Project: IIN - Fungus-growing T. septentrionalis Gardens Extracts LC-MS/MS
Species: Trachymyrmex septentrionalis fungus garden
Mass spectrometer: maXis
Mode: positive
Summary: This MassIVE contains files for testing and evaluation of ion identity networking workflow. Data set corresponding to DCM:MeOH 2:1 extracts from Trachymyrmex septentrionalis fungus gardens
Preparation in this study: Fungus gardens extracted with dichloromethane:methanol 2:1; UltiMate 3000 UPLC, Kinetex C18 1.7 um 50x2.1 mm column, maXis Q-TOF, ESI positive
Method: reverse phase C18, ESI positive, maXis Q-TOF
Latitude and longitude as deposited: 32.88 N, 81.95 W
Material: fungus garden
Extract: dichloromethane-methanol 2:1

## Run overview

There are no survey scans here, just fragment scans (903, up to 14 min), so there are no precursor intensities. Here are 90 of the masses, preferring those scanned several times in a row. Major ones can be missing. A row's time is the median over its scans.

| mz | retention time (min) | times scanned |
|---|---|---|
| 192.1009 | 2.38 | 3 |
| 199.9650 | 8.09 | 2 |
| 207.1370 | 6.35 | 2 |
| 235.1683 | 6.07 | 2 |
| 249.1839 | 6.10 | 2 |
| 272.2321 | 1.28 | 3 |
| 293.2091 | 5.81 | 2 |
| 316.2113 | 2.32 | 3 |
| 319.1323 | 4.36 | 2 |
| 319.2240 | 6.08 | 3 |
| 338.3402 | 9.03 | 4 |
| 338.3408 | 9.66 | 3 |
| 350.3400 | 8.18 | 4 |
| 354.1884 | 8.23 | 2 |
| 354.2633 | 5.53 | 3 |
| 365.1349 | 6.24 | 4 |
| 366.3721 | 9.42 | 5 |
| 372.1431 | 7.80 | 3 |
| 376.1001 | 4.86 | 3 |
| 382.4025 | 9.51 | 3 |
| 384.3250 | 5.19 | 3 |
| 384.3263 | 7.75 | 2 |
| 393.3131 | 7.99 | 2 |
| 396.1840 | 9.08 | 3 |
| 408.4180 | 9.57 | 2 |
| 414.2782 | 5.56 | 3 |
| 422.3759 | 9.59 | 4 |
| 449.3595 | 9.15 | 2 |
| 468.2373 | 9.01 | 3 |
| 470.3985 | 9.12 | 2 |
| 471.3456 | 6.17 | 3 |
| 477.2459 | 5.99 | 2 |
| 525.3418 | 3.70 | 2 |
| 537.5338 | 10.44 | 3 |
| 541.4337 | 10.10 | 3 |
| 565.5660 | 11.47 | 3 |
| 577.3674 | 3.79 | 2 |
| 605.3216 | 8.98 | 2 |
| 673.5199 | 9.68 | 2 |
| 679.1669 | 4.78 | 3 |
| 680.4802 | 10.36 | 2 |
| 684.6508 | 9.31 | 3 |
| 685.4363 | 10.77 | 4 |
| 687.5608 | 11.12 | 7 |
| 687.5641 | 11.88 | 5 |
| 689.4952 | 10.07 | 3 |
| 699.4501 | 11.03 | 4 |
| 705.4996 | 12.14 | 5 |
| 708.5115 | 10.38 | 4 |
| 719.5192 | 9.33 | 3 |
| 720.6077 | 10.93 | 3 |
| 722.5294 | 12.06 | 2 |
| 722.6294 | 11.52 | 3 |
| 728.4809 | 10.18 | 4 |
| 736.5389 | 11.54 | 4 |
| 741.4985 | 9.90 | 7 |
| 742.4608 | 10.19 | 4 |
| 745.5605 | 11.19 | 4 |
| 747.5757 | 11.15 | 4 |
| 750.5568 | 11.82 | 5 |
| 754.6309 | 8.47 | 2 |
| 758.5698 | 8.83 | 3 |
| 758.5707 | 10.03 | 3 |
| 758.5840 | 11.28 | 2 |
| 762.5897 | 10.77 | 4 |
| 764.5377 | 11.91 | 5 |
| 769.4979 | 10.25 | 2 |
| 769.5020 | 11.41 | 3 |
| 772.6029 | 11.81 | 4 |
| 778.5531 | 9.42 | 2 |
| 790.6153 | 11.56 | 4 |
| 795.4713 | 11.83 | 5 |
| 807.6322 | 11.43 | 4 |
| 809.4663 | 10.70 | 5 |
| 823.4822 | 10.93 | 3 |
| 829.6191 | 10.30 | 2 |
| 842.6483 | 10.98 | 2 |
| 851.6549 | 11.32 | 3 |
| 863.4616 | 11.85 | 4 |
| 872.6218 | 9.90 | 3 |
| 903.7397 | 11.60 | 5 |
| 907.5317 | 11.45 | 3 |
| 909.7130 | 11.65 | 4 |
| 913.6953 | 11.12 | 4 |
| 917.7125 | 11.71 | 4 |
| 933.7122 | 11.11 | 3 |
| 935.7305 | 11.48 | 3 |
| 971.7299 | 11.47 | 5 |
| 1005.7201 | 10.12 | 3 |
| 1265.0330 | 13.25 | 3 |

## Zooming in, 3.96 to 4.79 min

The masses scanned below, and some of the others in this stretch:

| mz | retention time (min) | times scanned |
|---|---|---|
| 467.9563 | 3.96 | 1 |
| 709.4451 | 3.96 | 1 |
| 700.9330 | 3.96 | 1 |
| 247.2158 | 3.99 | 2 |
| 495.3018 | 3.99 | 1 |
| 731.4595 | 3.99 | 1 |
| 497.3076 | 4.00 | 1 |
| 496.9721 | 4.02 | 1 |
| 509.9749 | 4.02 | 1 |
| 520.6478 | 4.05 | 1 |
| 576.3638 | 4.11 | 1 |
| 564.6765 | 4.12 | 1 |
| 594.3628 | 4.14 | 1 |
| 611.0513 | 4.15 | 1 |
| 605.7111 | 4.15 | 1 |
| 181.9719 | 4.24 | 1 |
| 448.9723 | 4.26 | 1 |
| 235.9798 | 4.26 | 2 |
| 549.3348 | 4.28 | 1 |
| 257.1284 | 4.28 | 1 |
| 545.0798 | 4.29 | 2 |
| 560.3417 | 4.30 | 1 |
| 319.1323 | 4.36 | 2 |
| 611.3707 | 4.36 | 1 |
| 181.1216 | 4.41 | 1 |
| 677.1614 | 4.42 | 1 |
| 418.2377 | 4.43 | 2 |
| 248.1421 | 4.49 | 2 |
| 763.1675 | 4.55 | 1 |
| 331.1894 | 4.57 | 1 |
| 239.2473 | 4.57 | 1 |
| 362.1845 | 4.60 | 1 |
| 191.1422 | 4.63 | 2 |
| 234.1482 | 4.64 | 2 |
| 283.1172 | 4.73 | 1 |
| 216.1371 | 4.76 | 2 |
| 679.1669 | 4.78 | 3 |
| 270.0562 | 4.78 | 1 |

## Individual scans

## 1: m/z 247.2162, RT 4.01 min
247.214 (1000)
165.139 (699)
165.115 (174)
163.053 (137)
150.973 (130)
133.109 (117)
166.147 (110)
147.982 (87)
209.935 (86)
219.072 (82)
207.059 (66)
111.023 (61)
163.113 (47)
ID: Candidate ion formulas, none certain: C16H27N2+ 0.29. Small ions: 165.139 C10H17N2+.

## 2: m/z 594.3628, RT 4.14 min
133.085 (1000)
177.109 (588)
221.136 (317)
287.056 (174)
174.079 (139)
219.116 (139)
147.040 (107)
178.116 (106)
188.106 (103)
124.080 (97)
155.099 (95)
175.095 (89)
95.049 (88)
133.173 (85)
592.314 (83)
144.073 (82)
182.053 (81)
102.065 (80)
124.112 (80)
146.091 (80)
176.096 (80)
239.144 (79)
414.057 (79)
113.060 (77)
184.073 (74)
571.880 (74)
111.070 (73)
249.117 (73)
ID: Small ions: 146.091 C5H12N3O2+, 102.065 C3H8N3O+.

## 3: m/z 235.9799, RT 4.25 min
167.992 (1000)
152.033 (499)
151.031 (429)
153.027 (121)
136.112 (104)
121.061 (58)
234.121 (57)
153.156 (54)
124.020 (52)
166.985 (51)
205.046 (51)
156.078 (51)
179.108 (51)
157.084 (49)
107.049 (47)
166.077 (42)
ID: The ion is C8H7NNaO2S2+. This ion alone may not settle the call. Much of the strong signal is not assigned to this ion.

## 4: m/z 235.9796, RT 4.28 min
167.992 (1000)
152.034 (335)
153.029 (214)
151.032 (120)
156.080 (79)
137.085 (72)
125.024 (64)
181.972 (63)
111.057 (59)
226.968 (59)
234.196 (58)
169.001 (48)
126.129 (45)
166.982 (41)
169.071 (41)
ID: Tentatively methyl 1,3-benzothiazole-2-sulfinate, COS(=O)c1nc2ccccc2s1 (C8H7NO2S2, [M+Na]+). This ion alone may not settle the call. (p = 0.51)

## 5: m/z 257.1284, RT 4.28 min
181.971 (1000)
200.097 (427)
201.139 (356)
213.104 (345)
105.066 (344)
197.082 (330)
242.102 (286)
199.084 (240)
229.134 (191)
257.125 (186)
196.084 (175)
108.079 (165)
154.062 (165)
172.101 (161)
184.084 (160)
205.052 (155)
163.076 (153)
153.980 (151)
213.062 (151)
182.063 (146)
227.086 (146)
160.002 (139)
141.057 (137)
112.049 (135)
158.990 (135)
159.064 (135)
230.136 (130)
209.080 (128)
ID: Best ion formula, uncertain: C15H17N2O2+. Much of the strong signal is not assigned to this ion.

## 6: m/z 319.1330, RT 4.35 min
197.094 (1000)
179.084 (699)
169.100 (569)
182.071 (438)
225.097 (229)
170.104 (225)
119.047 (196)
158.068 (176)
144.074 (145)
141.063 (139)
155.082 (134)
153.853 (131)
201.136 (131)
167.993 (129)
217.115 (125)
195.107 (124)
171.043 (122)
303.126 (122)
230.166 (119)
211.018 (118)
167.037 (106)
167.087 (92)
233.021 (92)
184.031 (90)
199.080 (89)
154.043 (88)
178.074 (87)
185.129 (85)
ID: Best ion formula, uncertain: C21H19O3+. Much of the strong signal is not assigned to this ion.

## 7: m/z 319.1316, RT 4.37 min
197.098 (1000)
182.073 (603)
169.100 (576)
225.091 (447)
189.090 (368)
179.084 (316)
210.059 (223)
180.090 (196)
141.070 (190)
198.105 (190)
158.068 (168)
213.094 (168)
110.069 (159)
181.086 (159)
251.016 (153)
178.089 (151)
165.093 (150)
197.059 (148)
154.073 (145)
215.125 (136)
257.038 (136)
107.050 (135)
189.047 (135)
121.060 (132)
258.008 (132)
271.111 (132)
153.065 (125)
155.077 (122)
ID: Best ion formula, uncertain: C21H19O3+. A better scan would help confirm this.

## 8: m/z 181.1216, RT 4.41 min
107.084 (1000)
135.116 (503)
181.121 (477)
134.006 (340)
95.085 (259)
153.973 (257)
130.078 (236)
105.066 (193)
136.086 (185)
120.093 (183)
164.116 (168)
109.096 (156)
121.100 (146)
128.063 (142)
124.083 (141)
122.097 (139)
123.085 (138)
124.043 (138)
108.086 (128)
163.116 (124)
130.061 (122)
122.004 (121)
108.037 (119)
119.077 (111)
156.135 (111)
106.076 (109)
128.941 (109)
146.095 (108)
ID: C11H17O2+; most likely C11H16O2 as [M+H]+. No structure assigned. Much of the strong signal is not assigned to this ion.

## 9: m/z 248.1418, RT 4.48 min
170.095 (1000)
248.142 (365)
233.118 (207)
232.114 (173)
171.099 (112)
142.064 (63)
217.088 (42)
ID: C18H18N+; most likely C18H17N as [M+H]+. No structure assigned. (p = 0.95).
Peak assignments:
  m/z 142.064 C10H8N+
  m/z 170.095 C12H12N+ (C6H6 lost)
  m/z 248.142 precursor

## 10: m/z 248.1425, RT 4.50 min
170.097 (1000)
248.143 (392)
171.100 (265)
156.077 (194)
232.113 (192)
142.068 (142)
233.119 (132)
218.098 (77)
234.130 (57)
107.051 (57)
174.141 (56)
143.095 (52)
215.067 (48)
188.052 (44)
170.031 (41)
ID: C18H18N+; most likely C18H17N as [M+H]+. No structure assigned. A better scan would help confirm this. (p = 0.91).
Peak assignments:
  m/z 170.097 C12H12N+ (C6H6 lost)
  m/z 232.113 C17H14N+ (CH4 lost)
  m/z 248.143 precursor

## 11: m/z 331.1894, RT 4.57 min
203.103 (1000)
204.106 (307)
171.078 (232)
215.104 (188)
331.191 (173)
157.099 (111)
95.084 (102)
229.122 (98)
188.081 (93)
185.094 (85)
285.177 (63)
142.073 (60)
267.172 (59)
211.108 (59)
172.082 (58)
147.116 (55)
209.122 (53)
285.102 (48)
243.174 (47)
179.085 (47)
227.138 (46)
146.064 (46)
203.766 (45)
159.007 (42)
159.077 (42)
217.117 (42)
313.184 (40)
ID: C20H27O4+; most likely C20H26O4 as [M+H]+. No structure assigned. Much of the strong signal is not assigned to this ion.

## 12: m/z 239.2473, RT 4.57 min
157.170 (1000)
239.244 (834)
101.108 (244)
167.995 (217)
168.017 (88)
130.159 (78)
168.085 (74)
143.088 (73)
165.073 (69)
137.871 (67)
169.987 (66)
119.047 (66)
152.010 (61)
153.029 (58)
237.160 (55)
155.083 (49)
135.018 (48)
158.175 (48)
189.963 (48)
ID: Candidate ion formulas, none certain: C15H31N2+ 0.08. Small ions: 157.170 C9H21N2+, 130.159 C8H20N+, 101.108 C5H13N2+.

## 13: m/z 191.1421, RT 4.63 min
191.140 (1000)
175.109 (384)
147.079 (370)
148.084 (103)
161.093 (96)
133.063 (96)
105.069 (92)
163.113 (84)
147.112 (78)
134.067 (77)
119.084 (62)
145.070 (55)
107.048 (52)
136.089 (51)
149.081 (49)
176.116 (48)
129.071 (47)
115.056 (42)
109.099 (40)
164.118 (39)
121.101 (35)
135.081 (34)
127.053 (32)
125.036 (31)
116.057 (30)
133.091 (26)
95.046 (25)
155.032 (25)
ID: Small ions: 135.081 C9H11O+, 121.101 C9H13+.

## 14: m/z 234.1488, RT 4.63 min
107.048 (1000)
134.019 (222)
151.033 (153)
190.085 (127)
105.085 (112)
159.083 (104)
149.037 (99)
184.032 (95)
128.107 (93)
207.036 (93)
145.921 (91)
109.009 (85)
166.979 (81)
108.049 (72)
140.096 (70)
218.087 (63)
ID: Best ion formula, uncertain: C14H20NO2+. (p = 0.75).
Peak assignments:
  m/z 107.048 C7H7O+
  m/z 128.107 C7H14NO+
  m/z 190.085 C11H12NO2+ (C3H8 lost)

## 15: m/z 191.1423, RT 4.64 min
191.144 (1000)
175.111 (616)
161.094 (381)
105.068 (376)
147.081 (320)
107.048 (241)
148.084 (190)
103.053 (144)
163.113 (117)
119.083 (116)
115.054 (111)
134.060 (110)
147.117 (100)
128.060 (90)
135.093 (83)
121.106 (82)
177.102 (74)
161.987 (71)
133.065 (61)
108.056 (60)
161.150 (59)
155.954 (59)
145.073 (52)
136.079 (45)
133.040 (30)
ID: Best ion formula, uncertain: C13H19O+. This spectrum alone may not be enough to confirm it.

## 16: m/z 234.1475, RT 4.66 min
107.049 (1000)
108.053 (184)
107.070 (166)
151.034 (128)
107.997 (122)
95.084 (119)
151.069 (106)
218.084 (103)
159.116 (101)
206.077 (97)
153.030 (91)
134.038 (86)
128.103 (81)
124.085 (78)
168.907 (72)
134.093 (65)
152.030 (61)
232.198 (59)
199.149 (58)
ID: Best ion formula, uncertain: C14H20NO2+. A better scan would help confirm this. (p = 0.73).
Peak assignments:
  m/z 95.084 C7H11+
  m/z 107.049 C7H7O+
  m/z 159.116 C12H15+ (C2H5NO2 lost)

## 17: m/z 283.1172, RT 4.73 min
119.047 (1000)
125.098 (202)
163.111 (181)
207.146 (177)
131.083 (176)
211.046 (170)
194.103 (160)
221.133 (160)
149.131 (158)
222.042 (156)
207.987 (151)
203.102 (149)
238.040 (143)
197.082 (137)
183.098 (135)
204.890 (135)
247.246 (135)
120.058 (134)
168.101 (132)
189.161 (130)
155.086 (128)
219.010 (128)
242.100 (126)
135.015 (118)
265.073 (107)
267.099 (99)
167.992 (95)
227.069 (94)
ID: Best ion formula, uncertain: C14H19O6+. Much of the strong signal is not assigned to this ion.

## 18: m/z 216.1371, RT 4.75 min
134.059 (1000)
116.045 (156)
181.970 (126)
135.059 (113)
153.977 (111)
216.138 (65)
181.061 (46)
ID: Candidate ion formulas, none certain: C14H18NO+ 0.19.

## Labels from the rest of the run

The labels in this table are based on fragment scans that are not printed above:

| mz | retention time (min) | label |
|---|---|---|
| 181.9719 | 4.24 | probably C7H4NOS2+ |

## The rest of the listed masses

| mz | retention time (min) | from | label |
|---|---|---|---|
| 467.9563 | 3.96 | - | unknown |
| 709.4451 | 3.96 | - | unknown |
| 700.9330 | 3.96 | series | likely an ethoxylated polymer, one of a series 44.026 Da apart in neutral mass |
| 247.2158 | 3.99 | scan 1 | unknown |
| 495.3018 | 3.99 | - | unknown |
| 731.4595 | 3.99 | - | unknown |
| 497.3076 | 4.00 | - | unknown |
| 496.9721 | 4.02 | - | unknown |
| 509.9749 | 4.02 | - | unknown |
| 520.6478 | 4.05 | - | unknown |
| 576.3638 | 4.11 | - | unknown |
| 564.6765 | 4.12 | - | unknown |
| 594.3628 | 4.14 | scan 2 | unknown |
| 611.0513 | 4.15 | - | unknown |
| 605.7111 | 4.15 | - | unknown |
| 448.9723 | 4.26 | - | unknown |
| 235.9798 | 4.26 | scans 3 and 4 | tentatively methyl 1,3-benzothiazole-2-sulfinate, C8H7NO2S2 [M+Na]+, usually a lab contaminant |
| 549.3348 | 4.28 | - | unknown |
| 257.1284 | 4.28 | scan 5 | tentatively C15H17N2O2+ (the spectrum may be mixed) |
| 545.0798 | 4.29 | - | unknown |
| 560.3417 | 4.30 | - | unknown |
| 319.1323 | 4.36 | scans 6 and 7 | tentatively C21H19O3+ (the spectrum may be mixed) |
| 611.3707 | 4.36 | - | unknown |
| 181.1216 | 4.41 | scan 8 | probably C11H16O2 [M+H]+ (the spectrum may be mixed) |
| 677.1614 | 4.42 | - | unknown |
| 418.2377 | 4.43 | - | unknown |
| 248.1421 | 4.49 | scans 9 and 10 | probably C18H17N [M+H]+ |
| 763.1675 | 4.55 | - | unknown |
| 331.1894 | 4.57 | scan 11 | probably C20H26O4 [M+H]+ (the spectrum may be mixed) |
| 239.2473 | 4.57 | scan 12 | unknown |
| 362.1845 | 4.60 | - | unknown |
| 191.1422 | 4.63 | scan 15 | tentatively C13H19O+ |
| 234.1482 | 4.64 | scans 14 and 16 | tentatively C14H20NO2+ |
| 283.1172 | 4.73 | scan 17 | tentatively C14H19O6+ (the spectrum may be mixed) |
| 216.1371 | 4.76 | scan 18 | unknown |
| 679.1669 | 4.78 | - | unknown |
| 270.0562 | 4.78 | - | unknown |